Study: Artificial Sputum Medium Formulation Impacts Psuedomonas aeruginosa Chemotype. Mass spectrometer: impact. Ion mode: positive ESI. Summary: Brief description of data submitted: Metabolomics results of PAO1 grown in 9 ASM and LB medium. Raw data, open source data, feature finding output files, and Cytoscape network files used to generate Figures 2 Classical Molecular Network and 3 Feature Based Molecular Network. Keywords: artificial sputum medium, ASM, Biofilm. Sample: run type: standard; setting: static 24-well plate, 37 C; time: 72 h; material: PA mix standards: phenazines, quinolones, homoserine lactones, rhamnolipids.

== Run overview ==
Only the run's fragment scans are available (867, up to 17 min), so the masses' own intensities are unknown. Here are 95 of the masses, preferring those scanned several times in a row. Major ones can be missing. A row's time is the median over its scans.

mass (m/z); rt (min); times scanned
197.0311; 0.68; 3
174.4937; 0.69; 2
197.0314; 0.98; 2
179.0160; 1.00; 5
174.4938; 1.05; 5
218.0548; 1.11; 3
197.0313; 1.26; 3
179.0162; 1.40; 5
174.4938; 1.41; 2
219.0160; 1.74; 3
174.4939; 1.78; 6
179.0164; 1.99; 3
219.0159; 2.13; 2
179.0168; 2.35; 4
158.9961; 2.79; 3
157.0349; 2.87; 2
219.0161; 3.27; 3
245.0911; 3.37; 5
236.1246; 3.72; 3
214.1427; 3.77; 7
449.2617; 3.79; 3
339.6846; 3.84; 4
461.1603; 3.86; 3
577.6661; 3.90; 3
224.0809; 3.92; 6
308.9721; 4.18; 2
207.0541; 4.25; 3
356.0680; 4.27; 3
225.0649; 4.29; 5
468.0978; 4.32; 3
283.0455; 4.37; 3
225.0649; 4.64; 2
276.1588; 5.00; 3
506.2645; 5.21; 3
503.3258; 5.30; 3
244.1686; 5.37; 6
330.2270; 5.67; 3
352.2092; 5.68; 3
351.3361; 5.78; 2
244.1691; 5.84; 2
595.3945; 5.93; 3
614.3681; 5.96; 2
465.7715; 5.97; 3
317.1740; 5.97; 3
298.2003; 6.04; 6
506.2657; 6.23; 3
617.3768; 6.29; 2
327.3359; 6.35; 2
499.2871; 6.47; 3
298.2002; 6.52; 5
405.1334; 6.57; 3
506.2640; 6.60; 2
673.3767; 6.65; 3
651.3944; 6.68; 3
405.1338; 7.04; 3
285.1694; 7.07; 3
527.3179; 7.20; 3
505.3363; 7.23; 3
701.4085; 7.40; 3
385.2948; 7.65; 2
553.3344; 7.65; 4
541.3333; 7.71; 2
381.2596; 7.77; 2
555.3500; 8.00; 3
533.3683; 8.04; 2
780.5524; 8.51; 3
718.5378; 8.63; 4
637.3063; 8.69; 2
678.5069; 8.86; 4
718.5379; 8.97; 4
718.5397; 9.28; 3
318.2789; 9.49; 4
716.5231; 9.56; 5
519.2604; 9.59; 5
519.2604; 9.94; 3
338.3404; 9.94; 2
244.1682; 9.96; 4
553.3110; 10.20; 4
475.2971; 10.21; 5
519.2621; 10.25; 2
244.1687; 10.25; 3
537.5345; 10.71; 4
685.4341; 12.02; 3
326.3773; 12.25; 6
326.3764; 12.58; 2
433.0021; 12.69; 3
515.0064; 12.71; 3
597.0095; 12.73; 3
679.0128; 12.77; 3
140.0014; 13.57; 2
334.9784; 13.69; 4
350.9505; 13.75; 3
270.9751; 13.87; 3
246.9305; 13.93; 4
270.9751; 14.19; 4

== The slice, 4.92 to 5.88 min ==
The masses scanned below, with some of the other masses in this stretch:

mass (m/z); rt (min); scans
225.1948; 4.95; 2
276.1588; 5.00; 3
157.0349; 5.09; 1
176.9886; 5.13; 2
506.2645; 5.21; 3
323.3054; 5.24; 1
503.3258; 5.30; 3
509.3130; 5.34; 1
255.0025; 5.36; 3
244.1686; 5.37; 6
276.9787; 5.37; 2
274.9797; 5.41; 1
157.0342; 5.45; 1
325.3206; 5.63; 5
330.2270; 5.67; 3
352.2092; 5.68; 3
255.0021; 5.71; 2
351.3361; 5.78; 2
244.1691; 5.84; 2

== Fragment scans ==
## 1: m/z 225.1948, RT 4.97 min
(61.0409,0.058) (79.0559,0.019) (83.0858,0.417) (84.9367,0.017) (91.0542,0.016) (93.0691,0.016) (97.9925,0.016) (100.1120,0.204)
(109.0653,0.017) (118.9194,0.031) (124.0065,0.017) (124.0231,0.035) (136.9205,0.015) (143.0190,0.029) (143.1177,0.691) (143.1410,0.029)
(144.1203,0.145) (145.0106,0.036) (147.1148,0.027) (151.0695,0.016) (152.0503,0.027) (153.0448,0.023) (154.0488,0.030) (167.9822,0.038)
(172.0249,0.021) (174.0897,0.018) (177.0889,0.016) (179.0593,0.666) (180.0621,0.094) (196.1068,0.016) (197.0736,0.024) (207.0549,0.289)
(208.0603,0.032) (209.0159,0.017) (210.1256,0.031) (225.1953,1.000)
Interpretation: Likely Dicyclohexylurea, O=C(NC1CCCCC1)NC1CCCCC1 (C13H24N2O, [M+H]+). Confidence 0.74.
Peak assignments:
  225.1953 = precursor
  143.1177 = C7H15N2O+ from *NC(=O)NC1CCCCC1
  100.1120 = C6H14N+ from *NC1CCCCC1
  83.0858 = C6H11+ from *C1CCCCC1
Structure candidates for C13H24N2O [M+H]+, most likely first:
  Dicyclohexylurea, O=C(NC1CCCCC1)NC1CCCCC1: 0.74
  other: 0.26

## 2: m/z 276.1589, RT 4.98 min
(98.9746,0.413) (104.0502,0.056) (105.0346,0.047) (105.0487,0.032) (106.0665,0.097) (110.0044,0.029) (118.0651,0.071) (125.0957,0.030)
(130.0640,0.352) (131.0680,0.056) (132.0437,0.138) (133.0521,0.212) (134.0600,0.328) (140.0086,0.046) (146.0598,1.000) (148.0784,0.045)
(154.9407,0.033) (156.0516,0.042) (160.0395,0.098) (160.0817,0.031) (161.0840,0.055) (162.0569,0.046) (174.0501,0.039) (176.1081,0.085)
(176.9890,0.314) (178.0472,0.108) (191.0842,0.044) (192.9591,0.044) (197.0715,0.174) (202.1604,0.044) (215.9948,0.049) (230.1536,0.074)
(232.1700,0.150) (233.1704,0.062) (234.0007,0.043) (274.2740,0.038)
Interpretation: Tentative composition C16H22NO3+. Confidence 0.54.
Peak assignments:
  230.1536 = C15H20NO+ (CH2O2 lost)
  191.0842 = C15H11+
  146.0598 = C9H8NO+
  134.0600 = C8H8NO+
  133.0521 = C8H7NO+•
  132.0437 = C8H6NO+
  130.0640 = C9H8N+
  118.0651 = C8H8N+
Structure candidates for C16H21NO3 [M+H]+, most likely first:
  3-Heptyl-3-hydroxy-2,4(1H,3H)-quinoline-dione, CCCCCCCC1(O)C(=O)c2ccccc2N=C1O: 0.10
  CCCCCCOC(=O)Cc1c[nH]c2ccc(O)cc12 (in silico): 0.06
  other: 0.84

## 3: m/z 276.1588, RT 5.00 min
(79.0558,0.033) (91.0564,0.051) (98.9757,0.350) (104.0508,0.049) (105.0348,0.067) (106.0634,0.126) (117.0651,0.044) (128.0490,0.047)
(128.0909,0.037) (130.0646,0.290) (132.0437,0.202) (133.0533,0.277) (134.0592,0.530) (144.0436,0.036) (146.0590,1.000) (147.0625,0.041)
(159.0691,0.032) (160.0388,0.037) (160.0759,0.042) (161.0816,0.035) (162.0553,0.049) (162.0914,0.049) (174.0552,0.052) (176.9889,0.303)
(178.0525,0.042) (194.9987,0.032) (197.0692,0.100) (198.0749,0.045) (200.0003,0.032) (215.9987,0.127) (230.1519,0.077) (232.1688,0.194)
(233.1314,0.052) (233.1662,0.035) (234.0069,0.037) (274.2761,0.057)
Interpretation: Tentative composition C16H22NO3+. Confidence 0.54.
Peak assignments:
  232.1688 = C15H22NO+ (CO2 lost)
  230.1519 = C15H20NO+ (CH2O2 lost)
  162.0914 = C10H12NO+
  146.0590 = C9H8NO+
  134.0592 = C8H8NO+
  132.0437 = C8H6NO+
  130.0646 = C9H8N+
  128.0490 = C9H6N+
Structure candidates for C16H21NO3 [M+H]+, most likely first:
  3-Heptyl-3-hydroxy-2,4(1H,3H)-quinoline-dione, CCCCCCCC1(O)C(=O)c2ccccc2N=C1O: 0.10
  CCCCCCOC(=O)Cc1c[nH]c2ccc(O)cc12 (in silico): 0.06
  other: 0.84

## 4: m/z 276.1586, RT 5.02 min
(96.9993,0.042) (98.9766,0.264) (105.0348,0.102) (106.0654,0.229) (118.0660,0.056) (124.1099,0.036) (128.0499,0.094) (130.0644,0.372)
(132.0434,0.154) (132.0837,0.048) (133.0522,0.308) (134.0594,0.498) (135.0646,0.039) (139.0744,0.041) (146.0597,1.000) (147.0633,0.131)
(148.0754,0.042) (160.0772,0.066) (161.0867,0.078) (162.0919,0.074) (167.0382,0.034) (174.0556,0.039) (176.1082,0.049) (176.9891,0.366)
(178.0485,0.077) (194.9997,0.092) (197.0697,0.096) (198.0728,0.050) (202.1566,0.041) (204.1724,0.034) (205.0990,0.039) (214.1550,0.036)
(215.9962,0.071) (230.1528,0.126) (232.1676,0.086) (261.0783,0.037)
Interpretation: Tentative composition C16H22NO3+. Confidence 0.54.
Peak assignments:
  232.1676 = C15H22NO+ (CO2 lost)
  230.1528 = C15H20NO+ (CH2O2 lost)
  178.0485 = C9H8NO3+ (C7H14 lost)
  148.0754 = C9H10NO+
  146.0597 = C9H8NO+
  139.0744 = C8H11O2+
  134.0594 = C8H8NO+
  133.0522 = C8H7NO+•
  132.0434 = C8H6NO+
  130.0644 = C9H8N+
  106.0654 = C7H8N+
Structure candidates for C16H21NO3 [M+H]+, most likely first:
  3-Heptyl-3-hydroxy-2,4(1H,3H)-quinoline-dione, CCCCCCCC1(O)C(=O)c2ccccc2N=C1O: 0.10
  CCCCCCOC(=O)Cc1c[nH]c2ccc(O)cc12 (in silico): 0.06
  other: 0.84

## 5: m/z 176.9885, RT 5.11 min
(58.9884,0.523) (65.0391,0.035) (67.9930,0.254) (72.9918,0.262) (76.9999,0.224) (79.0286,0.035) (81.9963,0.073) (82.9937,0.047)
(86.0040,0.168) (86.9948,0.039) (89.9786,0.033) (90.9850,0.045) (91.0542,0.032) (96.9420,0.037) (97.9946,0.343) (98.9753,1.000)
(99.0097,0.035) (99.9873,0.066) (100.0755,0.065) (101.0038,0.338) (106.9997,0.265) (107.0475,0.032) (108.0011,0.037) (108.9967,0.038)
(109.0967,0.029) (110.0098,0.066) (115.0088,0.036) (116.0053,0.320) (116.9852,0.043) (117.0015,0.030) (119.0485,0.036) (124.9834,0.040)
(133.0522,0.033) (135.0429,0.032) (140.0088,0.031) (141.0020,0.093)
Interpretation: No confident formula. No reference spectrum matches.

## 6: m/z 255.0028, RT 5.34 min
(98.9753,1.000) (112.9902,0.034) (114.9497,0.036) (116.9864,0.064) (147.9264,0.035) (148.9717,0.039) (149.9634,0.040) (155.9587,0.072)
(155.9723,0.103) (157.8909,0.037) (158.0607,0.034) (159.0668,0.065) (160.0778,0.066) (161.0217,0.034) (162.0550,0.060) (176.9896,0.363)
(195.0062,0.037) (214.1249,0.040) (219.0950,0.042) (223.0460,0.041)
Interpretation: Likely inorganic or metal-containing ion. Confidence 0.80.

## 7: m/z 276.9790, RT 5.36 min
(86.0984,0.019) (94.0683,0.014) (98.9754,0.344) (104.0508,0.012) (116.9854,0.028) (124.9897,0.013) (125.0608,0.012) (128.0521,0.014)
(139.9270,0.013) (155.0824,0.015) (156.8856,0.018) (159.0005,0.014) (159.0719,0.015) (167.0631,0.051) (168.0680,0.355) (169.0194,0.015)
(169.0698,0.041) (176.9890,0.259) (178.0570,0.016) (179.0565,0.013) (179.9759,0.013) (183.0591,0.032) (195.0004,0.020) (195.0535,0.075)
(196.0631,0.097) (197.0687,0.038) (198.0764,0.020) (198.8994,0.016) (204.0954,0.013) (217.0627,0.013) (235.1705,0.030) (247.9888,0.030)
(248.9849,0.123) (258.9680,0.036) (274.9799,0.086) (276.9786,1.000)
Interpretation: Likely calcium adduct ion: CaC6H9N2O6S+. Confidence 0.57.

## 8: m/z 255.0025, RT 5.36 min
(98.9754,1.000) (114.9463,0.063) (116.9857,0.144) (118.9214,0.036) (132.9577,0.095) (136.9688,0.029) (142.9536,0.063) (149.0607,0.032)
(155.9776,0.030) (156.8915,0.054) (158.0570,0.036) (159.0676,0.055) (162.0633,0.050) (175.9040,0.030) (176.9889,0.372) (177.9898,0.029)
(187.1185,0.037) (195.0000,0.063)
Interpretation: Likely inorganic or metal-containing ion. Confidence 0.80.

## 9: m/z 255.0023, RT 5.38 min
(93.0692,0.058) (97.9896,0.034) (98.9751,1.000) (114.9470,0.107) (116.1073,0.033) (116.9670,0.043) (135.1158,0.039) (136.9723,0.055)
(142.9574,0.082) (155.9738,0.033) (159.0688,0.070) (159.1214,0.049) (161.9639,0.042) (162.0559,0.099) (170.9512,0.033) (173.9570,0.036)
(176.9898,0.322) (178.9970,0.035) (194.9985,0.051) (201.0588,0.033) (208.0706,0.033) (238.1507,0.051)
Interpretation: Likely inorganic or metal-containing ion. Confidence 0.80.

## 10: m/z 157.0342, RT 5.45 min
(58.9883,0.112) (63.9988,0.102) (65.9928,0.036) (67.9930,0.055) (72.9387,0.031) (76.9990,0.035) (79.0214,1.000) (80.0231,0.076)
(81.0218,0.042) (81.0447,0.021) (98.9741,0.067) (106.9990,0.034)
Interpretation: Tentative composition C4H13O2S2+. This spectrum alone may not be enough to confirm it. Confidence 0.82.
Peak assignments:
  79.0214 = C2H7OS+ (C2H6OS lost)

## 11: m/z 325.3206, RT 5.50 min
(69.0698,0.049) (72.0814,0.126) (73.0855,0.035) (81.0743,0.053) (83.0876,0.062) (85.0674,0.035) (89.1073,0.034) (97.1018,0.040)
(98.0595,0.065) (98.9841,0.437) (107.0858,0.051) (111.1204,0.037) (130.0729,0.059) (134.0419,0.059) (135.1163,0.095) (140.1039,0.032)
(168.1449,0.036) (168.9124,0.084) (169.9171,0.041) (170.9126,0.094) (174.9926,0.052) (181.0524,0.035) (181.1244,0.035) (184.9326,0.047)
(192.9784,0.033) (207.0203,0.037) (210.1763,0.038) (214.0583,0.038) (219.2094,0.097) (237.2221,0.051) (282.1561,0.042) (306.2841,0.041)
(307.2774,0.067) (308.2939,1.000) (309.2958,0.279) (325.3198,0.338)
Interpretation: C20H41N2O+; most likely C20H40N2O as [M+H]+. No structure assigned. Confidence 0.85.
Peak assignments:
  325.3198 = precursor
  308.2939 = C20H38NO+ (NH3 lost)
  135.1163 = C10H15+
  107.0858 = C8H11+
  98.0595 = C5H8NO+
  69.0698 = C5H9+

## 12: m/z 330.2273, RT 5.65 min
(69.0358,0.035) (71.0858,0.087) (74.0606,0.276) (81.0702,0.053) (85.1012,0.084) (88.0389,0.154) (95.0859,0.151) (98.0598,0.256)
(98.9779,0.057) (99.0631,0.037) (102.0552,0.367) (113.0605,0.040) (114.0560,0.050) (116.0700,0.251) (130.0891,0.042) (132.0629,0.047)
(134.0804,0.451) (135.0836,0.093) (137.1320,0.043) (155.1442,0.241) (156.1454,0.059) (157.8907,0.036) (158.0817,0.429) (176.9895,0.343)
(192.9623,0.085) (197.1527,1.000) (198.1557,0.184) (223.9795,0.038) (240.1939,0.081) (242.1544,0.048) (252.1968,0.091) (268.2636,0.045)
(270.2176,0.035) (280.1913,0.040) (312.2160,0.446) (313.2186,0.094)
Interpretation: C17H32NO5+; most likely C17H31NO5 as [M+H]+. No structure assigned. Confidence 0.74.
Peak assignments:
  312.2160 = C17H30NO4+ (H2O lost)
  240.1939 = C14H26NO2+ (C3H6O3 lost)
  197.1527 = C12H21O2+
  137.1320 = C10H17+
  134.0804 = C5H12NO3+
  116.0700 = C5H10NO2+
  102.0552 = C4H8NO2+
  98.0598 = C5H8NO+
  95.0859 = C7H11+
  88.0389 = C3H6NO2+
  85.1012 = C6H13+
  81.0702 = C6H9+
  74.0606 = C3H8NO+
  71.0858 = C5H11+

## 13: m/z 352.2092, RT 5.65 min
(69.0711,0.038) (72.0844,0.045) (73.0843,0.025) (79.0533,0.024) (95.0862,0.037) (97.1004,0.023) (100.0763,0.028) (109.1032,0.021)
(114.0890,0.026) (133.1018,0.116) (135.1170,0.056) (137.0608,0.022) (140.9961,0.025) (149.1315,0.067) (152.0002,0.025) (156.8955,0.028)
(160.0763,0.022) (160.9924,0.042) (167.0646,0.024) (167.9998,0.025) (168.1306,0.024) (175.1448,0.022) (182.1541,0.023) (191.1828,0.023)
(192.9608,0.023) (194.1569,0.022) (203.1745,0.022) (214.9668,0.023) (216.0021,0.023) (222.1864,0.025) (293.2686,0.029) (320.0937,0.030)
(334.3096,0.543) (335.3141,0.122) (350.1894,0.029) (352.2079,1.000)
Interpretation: Elutes with scan 12, and the two masses fit one molecule, C17H31NO5, as [M+H]+ there and [M+Na]+ here. That would make the ion C17H31NNaO5+.

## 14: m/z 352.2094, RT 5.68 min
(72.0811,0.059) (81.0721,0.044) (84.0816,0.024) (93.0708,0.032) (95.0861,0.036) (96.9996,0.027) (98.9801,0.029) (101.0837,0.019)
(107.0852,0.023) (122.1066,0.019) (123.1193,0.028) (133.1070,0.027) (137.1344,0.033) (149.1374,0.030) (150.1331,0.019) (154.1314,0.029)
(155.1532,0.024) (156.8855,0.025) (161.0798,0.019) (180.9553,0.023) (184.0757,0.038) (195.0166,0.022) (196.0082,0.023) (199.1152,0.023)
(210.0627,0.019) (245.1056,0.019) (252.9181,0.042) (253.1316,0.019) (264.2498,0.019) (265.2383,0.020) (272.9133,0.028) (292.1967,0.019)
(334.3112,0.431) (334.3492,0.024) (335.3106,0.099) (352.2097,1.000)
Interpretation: Appears at about the same time as scan 12, and the two masses fit one molecule, C17H31NO5, as [M+H]+ there and [M+Na]+ here. So this ion is probably C17H31NNaO5+.

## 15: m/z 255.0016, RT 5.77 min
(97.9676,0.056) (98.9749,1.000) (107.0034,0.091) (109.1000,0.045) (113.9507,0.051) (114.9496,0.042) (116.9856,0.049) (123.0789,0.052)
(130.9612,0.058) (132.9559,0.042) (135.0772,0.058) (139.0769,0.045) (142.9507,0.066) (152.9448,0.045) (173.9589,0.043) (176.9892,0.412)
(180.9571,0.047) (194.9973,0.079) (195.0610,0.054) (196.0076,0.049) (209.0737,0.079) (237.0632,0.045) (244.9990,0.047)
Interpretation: Likely inorganic or metal-containing ion. Confidence 0.80.

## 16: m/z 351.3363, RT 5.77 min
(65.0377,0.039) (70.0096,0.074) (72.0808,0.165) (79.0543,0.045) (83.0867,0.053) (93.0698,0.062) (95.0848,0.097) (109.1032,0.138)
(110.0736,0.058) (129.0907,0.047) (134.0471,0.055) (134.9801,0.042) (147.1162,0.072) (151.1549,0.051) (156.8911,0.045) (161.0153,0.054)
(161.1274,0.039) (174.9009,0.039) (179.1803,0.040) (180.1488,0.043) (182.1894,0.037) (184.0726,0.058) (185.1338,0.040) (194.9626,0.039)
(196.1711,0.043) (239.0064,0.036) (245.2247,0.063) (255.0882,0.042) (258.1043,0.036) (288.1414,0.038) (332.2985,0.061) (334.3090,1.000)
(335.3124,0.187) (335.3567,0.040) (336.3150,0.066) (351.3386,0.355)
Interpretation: A weak lead: FA 18:2 amide of putrescine, C22H42N2O, [M+H]+. Confidence 0.76.
Peak assignments:
  351.3386 = precursor
  334.3090 = C22H40NO+ (NH3 lost)
  147.1162 = C11H15+
  95.0848 = C7H11+
  93.0698 = C7H9+
  79.0543 = C6H7+
  72.0808 = C4H10N+

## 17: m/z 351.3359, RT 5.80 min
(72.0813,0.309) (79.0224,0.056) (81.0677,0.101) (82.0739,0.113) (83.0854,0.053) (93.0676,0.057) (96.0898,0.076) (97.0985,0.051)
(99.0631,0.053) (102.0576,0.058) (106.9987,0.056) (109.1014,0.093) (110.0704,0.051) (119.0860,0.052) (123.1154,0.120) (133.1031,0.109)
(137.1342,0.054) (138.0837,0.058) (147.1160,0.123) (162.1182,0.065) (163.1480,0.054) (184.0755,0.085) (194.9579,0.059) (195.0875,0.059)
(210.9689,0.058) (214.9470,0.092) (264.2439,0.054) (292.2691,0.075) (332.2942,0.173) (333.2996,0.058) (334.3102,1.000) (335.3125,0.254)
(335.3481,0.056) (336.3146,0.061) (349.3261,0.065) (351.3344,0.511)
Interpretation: A weak lead: FA 18:2 amide of putrescine, C22H42N2O, [M+H]+. Confidence 0.75.
Peak assignments:
  351.3344 = precursor
  334.3102 = C22H40NO+ (NH3 lost)
  163.1480 = C12H19+
  147.1160 = C11H15+
  123.1154 = C9H15+
  109.1014 = C8H13+
  83.0854 = C6H11+
  72.0813 = C4H10N+

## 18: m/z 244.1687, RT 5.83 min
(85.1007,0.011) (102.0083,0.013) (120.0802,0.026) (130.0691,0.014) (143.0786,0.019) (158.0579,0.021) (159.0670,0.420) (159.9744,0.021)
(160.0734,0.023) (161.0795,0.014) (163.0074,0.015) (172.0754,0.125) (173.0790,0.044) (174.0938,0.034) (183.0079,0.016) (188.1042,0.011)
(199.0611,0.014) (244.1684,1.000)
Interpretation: C16H22NO+; most likely C16H21NO as [M+H]+. No structure assigned. A better scan would help confirm this. Confidence 0.73.
Peak assignments:
  244.1684 = precursor
  172.0754 = C11H10NO+ (C5H12 lost)
  159.0670 = C10H9NO+•
  120.0802 = C8H10N+
Structure candidates for C16H21NO [M+H]+, most likely first:
  HHQ, CCCCCCCc1cc(=O)c2ccccc2[nH]1: 0.16
  2-(5-methylhexyl)-1H-quinolin-4-one, CC(C)CCCCc1cc(=O)c2ccccc2[nH]1: 0.04
  other: 0.80

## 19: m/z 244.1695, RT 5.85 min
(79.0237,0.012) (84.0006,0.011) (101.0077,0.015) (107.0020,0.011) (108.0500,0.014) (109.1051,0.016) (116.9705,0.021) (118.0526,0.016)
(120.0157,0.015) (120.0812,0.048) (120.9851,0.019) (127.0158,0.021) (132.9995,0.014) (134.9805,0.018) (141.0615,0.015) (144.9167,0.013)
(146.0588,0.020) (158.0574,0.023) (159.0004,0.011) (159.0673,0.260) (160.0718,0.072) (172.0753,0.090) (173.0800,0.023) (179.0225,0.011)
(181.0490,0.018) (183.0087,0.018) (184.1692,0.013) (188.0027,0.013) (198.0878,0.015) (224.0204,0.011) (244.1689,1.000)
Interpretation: C16H22NO+; most likely C16H21NO as [M+H]+. No structure assigned. Confidence 0.79.
Peak assignments:
  244.1689 = precursor
  172.0753 = C11H10NO+ (C5H12 lost)
  159.0673 = C10H9NO+•
  146.0588 = C9H8NO+ (C7H14 lost)
Structure candidates for C16H21NO [M+H]+, most likely first:
  HHQ, CCCCCCCc1cc(=O)c2ccccc2[nH]1: 0.22
  2-(5-methylhexyl)-1H-quinolin-4-one, CC(C)CCCCc1cc(=O)c2ccccc2[nH]1: 0.05
  other: 0.73

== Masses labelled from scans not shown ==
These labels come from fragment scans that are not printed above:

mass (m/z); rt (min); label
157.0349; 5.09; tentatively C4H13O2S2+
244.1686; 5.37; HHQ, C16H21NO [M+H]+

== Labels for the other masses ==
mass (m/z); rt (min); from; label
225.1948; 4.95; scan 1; likely Dicyclohexylurea, C13H24N2O [M+H]+, usually a lab contaminant
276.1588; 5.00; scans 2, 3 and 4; tentatively C16H22NO3+
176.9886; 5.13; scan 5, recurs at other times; unknown (perhaps background, or a peak's tail)
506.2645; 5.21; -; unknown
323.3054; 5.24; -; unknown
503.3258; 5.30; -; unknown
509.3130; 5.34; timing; probably [2M+Na]+ of the molecule that gives 244.1686 (HHQ)
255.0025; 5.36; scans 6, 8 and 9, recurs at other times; probably an inorganic or metal-containing ion (perhaps background, or a peak's tail)
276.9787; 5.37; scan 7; probably a calcium adduct ion
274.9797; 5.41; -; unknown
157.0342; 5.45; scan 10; tentatively C4H13O2S2+
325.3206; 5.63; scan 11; probably C20H40N2O [M+H]+
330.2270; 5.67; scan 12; probably C17H31NO5 [M+H]+
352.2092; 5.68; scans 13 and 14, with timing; probably [M+Na]+ of the molecule that gives 330.2270 (C17H31NO5)
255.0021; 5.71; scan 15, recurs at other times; probably an inorganic or metal-containing ion (perhaps background, or a peak's tail)
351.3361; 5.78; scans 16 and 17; tentatively FA 18:2 amide of putrescine, C22H42N2O [M+H]+
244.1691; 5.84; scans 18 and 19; probably C16H21NO [M+H]+

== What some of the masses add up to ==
- At 5.37 min, 2 masses probably come from one molecule, HHQ (C16H21NO): 244.1686 [M+H]+ and 509.3130 [2M+Na]+.
- At 5.67 min, 2 masses probably come from one molecule, C17H31NO5: 330.2270 [M+H]+ and 352.2092 [M+Na]+.